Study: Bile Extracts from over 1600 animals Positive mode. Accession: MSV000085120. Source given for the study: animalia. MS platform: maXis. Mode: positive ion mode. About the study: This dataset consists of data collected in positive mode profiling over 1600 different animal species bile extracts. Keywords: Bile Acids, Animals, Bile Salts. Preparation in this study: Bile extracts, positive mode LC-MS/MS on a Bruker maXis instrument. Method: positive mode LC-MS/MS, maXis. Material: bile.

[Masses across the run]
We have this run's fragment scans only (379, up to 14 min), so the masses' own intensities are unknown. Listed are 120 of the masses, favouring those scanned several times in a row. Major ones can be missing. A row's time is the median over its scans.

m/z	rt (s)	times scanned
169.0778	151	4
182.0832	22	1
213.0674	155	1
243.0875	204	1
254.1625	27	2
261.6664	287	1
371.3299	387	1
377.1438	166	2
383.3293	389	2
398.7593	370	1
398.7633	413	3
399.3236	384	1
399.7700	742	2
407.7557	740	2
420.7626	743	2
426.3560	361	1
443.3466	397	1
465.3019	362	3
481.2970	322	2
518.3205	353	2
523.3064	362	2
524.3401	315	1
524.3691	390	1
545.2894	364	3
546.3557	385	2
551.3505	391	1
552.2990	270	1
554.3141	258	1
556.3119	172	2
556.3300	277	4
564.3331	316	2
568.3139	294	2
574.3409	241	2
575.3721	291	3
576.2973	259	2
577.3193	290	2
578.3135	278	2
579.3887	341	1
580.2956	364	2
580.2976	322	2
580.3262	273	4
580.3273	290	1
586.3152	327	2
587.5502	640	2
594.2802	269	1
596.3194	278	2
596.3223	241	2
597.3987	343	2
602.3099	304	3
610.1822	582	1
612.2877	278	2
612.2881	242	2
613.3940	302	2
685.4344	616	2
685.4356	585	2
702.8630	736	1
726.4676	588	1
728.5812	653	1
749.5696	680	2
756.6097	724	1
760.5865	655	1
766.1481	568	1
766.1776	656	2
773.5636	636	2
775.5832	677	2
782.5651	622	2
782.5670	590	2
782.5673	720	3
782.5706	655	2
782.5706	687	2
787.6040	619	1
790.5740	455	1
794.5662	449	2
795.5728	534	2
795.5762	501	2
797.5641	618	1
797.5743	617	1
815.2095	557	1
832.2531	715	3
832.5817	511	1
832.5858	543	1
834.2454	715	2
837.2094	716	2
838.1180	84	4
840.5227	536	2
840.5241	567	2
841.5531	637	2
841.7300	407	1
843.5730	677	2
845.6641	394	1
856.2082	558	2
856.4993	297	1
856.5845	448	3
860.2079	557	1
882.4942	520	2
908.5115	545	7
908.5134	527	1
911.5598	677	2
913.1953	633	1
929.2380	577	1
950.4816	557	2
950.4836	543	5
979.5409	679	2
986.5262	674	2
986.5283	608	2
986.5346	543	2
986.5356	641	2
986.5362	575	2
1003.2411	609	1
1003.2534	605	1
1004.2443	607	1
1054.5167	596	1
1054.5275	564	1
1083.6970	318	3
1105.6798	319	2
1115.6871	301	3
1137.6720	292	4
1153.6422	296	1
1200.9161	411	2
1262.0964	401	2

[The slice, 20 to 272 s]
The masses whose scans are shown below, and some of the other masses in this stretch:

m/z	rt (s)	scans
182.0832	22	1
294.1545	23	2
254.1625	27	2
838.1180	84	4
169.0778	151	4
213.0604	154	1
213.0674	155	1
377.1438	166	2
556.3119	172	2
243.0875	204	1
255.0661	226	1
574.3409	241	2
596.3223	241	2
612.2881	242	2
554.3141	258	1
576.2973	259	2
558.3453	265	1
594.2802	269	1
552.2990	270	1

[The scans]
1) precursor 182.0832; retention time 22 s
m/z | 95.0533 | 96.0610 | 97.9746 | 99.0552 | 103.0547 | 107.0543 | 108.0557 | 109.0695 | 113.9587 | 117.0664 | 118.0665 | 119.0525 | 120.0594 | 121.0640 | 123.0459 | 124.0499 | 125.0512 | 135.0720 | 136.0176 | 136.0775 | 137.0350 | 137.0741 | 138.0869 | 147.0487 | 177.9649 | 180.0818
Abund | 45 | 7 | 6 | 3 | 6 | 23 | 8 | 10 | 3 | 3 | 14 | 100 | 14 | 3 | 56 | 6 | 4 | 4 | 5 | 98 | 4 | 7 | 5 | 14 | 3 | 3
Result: Mass differences fit CH2O2 to 136.0775, CH2O2 + H2O to 118.0665. Ranked ion formulas (unconfirmed): C6H16NO3S+ 0.51. Top candidate: [M+H]+ of C6H15NO3S. Assuming C6H16NO3S+: peaks explained: 147.0487 C6H11O2S+, 136.0775 C5H14NOS+, 123.0459 C4H11O2S+, 119.0525 C5H11OS+.

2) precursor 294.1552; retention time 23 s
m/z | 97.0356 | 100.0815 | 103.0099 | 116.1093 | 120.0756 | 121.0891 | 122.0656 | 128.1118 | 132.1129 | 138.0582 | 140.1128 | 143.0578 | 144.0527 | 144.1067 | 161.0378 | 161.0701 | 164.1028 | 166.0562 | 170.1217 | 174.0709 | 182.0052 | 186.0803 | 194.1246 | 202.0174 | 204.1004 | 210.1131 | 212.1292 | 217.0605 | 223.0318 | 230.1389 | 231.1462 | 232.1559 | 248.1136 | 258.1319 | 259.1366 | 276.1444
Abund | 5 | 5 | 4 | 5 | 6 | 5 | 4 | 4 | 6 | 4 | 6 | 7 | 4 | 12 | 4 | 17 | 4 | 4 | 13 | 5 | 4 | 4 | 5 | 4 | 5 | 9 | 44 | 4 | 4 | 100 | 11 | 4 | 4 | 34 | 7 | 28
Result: Ion C12H24NO7+, likely [M+H]+ of C12H23NO7; structure open. Estimated probability 0.93. Likely class: Carboxylic acids and derivatives.
Peaks: 204.1004 = C12H14NO2+; 210.1131 = C11H16NO3+; 212.1292 = C11H18NO3+; 230.1389 = C11H20NO4+; 232.1559 = C11H22NO4+; 258.1319 = C12H20NO5+; 276.1444 = C12H22NO6+

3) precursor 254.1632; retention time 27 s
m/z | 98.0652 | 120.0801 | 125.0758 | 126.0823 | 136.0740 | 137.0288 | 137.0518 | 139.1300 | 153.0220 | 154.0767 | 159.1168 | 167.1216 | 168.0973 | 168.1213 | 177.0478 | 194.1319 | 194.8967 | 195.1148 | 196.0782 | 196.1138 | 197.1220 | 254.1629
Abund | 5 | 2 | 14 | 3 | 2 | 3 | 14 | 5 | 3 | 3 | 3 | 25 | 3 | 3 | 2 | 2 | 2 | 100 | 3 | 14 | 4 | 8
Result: Ranked ion formulas (unconfirmed): C16H20N3+ 0.12.

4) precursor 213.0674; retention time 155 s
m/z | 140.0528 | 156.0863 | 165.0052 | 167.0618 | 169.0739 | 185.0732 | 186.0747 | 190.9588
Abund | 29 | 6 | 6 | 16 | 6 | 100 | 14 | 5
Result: The ion is C12H9N2O2+. This scan alone may not settle the call.

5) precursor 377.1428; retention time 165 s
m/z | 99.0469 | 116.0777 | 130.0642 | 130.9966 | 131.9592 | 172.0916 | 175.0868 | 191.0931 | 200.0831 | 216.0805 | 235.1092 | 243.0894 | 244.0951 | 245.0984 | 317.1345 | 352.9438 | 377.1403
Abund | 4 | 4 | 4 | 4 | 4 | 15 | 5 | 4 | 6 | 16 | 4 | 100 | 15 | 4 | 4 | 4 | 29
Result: Tentative: Riboflavin (C17H20N4O6, [M+H]+), Cc1cc2nc3c(=O)[nH]c(=O)nc-3n(CC(O)C(O)C(O)CO)c2cc1C, or a close isomer.
Peaks: 216.0805 = C16H10N+

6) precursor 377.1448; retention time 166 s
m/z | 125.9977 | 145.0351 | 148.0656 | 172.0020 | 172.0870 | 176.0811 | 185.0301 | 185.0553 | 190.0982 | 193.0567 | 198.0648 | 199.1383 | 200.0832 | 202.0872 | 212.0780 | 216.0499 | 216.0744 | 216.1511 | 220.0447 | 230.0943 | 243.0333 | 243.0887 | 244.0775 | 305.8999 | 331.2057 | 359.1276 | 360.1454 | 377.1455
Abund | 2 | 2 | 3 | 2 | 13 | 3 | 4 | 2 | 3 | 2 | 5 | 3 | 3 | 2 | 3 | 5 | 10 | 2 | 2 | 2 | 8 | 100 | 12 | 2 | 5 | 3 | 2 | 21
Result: [M+H]+ of C17H20N4O6, probably Riboflavin, Cc1cc2nc3c(=O)[nH]c(=O)nc-3n(CC(O)C(O)C(O)CO)c2cc1C. Estimated probability 0.90. Likely class: Pteridines and derivatives.
Possible structures for C17H20N4O6 [M+H]+ (probability): Riboflavin, Cc1cc2nc3c(=O)[nH]c(=O)nc-3n(CC(O)C(O)C(O)CO)c2cc1C: 90%; none of these: 10%
Peaks: 172.0870 = C10H10N3+; 185.0301 = C5H5N4O4+; 198.0648 = C11H8N3O+; 216.0499 = C8H10NO6+; 243.0333 = C7H7N4O6+; 377.1455 = C17H21N4O6+ (precursor)

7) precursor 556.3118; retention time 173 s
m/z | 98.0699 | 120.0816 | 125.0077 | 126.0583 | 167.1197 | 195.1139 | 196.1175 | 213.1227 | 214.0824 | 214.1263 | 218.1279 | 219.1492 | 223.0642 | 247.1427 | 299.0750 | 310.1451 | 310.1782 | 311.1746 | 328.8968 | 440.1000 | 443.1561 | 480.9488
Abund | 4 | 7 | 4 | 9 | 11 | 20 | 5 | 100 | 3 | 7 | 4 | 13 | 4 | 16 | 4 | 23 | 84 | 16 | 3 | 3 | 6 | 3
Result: Ion C29H42N5O6+, likely [M+H]+ of C29H41N5O6; structure open. Estimated probability 0.96. Likely class: Polypeptides.
Possible structures for C29H41N5O6 [M+H]+ (probability): CC(C)C(NC(=O)C(N)Cc1ccccc1)C(=O)N1CCCC1C(=O)N1CCCC1C(=O)N1CCCC1C(=O)O (in silico): 10%; CC(C)C(N)C(=O)NC(Cc1ccccc1)C(=O)N1CCCC1C(=O)N1CCCC1C(=O)N1CCCC1C(=O)O (in silico): 4%; none of these: 86%
Peaks: 98.0699 = C4H8N3+; 120.0816 = C8H10N+; 195.1139 = C10H15N2O2+; 213.1227 = C10H17N2O3+; 218.1279 = C12H16N3O+; 219.1492 = C13H19N2O+; 247.1427 = C14H19N2O2+; 310.1451 = C19H20NO3+; 311.1746 = C19H23N2O2+

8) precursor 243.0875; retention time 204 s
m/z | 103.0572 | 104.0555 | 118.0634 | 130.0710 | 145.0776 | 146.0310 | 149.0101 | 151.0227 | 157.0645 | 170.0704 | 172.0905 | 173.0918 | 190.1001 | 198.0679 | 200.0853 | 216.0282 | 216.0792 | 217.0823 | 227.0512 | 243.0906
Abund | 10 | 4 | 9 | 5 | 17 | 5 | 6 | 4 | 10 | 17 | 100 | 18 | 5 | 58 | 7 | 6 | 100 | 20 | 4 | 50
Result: [M+H]+ of C12H10N4O2, probably lumichrome, Cc1cc2nc3[nH]c(=O)[nH]c(=O)c3nc2cc1C. Some main peaks are unassigned, so the spectrum may be mixed.

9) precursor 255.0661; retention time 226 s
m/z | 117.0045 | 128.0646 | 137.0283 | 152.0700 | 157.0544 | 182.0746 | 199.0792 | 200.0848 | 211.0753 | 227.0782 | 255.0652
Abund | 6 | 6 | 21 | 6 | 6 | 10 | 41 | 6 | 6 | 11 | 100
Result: Ion C15H11O4+, likely [M+H]+ of C15H10O4; structure open.

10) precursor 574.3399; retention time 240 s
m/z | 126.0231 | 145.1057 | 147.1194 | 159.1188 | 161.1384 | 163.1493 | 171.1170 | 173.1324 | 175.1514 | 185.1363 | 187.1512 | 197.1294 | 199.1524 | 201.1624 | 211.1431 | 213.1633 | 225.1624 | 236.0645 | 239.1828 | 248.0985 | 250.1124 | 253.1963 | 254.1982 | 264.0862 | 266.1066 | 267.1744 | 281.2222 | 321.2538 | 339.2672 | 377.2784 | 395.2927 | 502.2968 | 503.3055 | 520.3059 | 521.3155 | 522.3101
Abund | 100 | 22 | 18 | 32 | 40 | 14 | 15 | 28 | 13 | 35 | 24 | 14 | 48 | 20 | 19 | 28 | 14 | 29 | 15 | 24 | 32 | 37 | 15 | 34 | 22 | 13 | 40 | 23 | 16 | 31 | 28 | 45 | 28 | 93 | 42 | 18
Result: Level 3: C29H51NO8S | [M+H]+ | C1(O)CC2C(C(O)CC3CC(O)CCC32C)C2CCC(C(C)CCC(O)C(C)C(=O)NCCS(=O)(=O)O)C12C or isomer.
Peaks: 126.0231 = C2H8NO3S+; 145.1057 = C8H17S+; 147.1194 = C8H19S+; 159.1188 = C9H19S+; 171.1170 = C13H15+; 173.1324 = C13H17+; 185.1363 = C11H21S+; 187.1512 = C11H23S+; 199.1524 = C12H23S+; 201.1624 = C15H21+; 213.1633 = C16H21+; 225.1624 = C17H21+; 239.1828 = C15H27S+; 250.1124 = C10H20NO4S+; 267.1744 = C19H23O+; 395.2927 = C27H39O2+; 502.2968 = C29H44NO4S+; 503.3055 = C26H47O7S+; 520.3059 = C29H46NO5S+; 521.3155 = C26H49O8S+

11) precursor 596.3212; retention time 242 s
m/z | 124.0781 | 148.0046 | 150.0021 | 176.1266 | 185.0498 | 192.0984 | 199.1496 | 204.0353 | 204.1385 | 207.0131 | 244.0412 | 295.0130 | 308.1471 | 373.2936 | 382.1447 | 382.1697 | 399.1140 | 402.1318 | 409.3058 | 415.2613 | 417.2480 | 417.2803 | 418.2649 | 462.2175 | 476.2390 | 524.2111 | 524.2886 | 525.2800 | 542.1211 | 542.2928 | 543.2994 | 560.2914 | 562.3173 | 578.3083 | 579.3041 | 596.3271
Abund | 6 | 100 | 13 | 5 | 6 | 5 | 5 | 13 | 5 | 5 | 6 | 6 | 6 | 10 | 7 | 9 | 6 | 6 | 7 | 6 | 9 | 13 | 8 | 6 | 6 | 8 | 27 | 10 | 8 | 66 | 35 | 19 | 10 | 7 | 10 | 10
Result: Appears at about the same time as scan 10, and together they fit one molecule, C29H51NO8S, as [M+H]+ there and [M+Na]+ here. So this ion is probably C29H51NNaO8S+.
Possible structures for C29H51NO8S [M+Na]+ (probability): CC(CCC(O)C(C)C(=O)NCCS(=O)(=O)O)C1CCC2C3C(O)CC4CC(O)CCC4(C)C3CC(O)C12C: 10%; none of these: 90%
Peaks: 176.1266 = C8H18NO3+; 192.0984 = C9H15NNaO2+; 204.1385 = C13H18NO+; 207.0131 = C6H7O8+; 382.1447 = C16H25NNaO8+; 382.1697 = C19H28NO5S+; 462.2175 = C21H36NO8S+; 525.2800 = C26H46NaO7S+; 578.3083 = C29H49NNaO7S+; 596.3271 = C29H51NNaO8S+ (precursor)

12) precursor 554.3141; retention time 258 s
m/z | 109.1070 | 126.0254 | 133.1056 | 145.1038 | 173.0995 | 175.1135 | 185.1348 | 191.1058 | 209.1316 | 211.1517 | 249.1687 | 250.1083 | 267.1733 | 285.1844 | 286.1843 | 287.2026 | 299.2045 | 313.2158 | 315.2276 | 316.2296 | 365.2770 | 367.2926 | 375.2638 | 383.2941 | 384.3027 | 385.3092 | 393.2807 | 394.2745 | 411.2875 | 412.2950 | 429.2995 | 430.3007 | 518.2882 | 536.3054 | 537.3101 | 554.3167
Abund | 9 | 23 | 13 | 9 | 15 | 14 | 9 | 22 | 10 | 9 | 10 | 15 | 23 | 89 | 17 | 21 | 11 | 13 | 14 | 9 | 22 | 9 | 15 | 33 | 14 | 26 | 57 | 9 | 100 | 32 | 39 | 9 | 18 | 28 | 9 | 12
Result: Ion formula probably C29H48NO7S+. Estimated probability 0.76.
Peaks: 133.1056 = C7H17S+; 145.1038 = C8H17S+; 173.0995 = C9H17OS+; 175.1135 = C9H19OS+; 185.1348 = C11H21S+; 191.1058 = C12H15O2+; 209.1316 = C16H17+; 211.1517 = C13H23S+; 267.1733 = C19H23O+; 285.1844 = C19H25O2+; 286.1843 = C15H28NO2S+; 299.2045 = C17H31O2S+; 313.2158 = C21H29O2+; 411.2875 = C27H39O3+; 518.2882 = C29H44NO5S+; 536.3054 = C29H46NO6S+; 554.3167 = C29H48NO7S+ (precursor)

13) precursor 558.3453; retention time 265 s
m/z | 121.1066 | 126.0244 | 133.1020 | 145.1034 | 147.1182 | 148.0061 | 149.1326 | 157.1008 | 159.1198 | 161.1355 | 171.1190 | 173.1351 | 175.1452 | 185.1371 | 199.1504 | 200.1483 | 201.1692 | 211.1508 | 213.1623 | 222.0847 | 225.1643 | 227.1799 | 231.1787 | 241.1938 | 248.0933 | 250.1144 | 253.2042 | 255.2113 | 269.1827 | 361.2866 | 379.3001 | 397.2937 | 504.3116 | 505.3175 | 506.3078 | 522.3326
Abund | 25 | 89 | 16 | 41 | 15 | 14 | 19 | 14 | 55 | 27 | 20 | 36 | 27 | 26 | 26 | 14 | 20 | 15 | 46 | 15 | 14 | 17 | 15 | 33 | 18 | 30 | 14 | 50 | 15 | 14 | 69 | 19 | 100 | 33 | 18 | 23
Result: Ion C29H52NO7S+, likely [M+H]+ of C29H51NO7S; structure open. Estimated probability 0.92.
Peaks: 133.1020 = C10H13+; 145.1034 = C8H17S+; 147.1182 = C11H15+; 148.0061 = C4H6NO3S+; 149.1326 = C11H17+; 157.1008 = C12H13+; 159.1198 = C9H19S+; 161.1355 = C9H21S+; 171.1190 = C10H19S+; 173.1351 = C10H21S+; 185.1371 = C11H21S+; 199.1504 = C12H23S+; 200.1483 = C11H22NS+; 211.1508 = C13H23S+; 213.1623 = C16H21+; 225.1643 = C17H21+; 227.1799 = C17H23+; 231.1787 = C13H27OS+; 241.1938 = C18H25+; 361.2866 = C27H37+; 504.3116 = C29H46NO4S+

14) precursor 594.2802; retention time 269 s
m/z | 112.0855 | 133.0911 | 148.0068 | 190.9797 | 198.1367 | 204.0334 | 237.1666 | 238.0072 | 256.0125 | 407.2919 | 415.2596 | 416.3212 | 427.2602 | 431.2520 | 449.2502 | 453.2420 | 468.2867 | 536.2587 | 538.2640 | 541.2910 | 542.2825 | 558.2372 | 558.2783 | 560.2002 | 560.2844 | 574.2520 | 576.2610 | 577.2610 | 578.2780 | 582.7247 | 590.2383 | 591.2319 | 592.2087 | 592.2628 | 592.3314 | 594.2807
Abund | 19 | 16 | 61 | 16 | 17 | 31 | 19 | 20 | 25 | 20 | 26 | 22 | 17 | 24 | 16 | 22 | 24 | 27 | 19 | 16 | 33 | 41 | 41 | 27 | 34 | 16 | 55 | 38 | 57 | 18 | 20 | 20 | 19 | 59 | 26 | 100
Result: Ion formula probably C29H49KNO7S+. Another ion of the same compound would help confirm this. Estimated probability 0.59.
Peaks: 148.0068 = C4H6NO3S+; 237.1666 = C15H25S+; 416.3212 = C23H46NO3S+; 431.2520 = C24H40KO4+; 538.2640 = C26H45KNO6S+; 542.2825 = C29H45KNO6+; 558.2783 = C29H45KNO7+; 577.2610 = C29H46KO7S+; 594.2807 = C29H49KNO7S+ (precursor)

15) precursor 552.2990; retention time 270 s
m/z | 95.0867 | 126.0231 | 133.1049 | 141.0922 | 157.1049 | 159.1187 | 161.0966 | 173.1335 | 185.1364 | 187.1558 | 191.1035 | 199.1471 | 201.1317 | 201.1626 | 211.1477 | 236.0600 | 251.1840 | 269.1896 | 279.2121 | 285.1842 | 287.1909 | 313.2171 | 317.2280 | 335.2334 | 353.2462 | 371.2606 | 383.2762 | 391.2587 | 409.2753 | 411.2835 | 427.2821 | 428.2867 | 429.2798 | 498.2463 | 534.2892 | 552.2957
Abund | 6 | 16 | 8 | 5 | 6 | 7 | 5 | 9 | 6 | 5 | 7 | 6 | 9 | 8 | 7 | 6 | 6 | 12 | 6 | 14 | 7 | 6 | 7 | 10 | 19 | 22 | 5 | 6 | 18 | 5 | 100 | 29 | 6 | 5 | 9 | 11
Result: Ion C27H47NNaO7S+, likely [M+Na]+ of C27H47NO7S; structure open. Estimated probability 0.89. Likely class: Steroids and steroid derivatives. This scan alone may not settle the call.
Possible structures for C27H47NO7S [M+Na]+ (probability): CC(CCC(=O)NC(CO)CS(=O)(=O)O)C1CCC2C3CCC4CC(O)CCC4(C)C3CC(O)C12C: 26%; CC(CCC(=O)NC(CO)CS(=O)(=O)O)C1CCC2C3C(O)CC4CC(O)CCC4(C)C3CCC12C (in silico): 11%; none of these: 63%
Peaks: 95.0867 = C7H11+; 126.0231 = C2H8NO3S+; 133.1049 = C7H17S+; 141.0922 = C8H13O2+; 157.1049 = C9H17S+; 159.1187 = C9H19S+; 161.0966 = C11H13O+; 173.1335 = C13H17+; 185.1364 = C11H21S+; 191.1035 = C10H16NaO2+; 201.1317 = C11H21OS+; 236.0600 = C8H14NO5S+; 411.2835 = C25H40NaO3+; 534.2892 = C27H45NNaO6S+; 552.2957 = C27H47NNaO7S+ (precursor)

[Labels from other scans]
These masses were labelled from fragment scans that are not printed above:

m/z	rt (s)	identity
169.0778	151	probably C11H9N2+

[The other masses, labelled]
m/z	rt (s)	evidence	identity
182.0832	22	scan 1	unlabelled
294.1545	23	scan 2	probably C12H23NO7 [M+H]+
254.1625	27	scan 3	unlabelled
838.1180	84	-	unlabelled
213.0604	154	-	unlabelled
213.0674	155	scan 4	probably C12H9N2O2+
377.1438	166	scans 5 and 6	likely Riboflavin, C17H20N4O6 [M+H]+
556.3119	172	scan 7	probably C29H41N5O6 [M+H]+
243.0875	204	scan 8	likely lumichrome, C12H10N4O2 [M+H]+ (the spectrum may be mixed)
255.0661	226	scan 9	probably C15H10O4 [M+H]+
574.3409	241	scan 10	tentatively CC(CCC(O)C(C)C(=O)NCCS(=O)(=O)O)C1CCC2C3C(O)CC4CC(O)CCC4(C)C3CC(O)C12C or an isomer, C29H51NO8S [M+H]+
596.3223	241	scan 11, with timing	probably [M+Na]+ of the molecule that gives 574.3409 (C29H51NO8S)
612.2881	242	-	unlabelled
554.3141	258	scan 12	tentatively C29H48NO7S+
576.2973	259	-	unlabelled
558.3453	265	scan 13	probably C29H51NO7S [M+H]+
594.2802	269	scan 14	tentatively C29H49KNO7S+
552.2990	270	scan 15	probably C27H47NO7S [M+Na]+

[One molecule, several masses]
- At 241 s, 2 masses probably come from one molecule, tentatively CC(CCC(O)C(C)C(=O)NCCS(=O)(=O)O)C1CCC2C3C(O)CC4CC(O)CCC4(C)C3CC(O)C12C or an isomer (C29H51NO8S): 574.3409 [M+H]+ and 596.3223 [M+Na]+.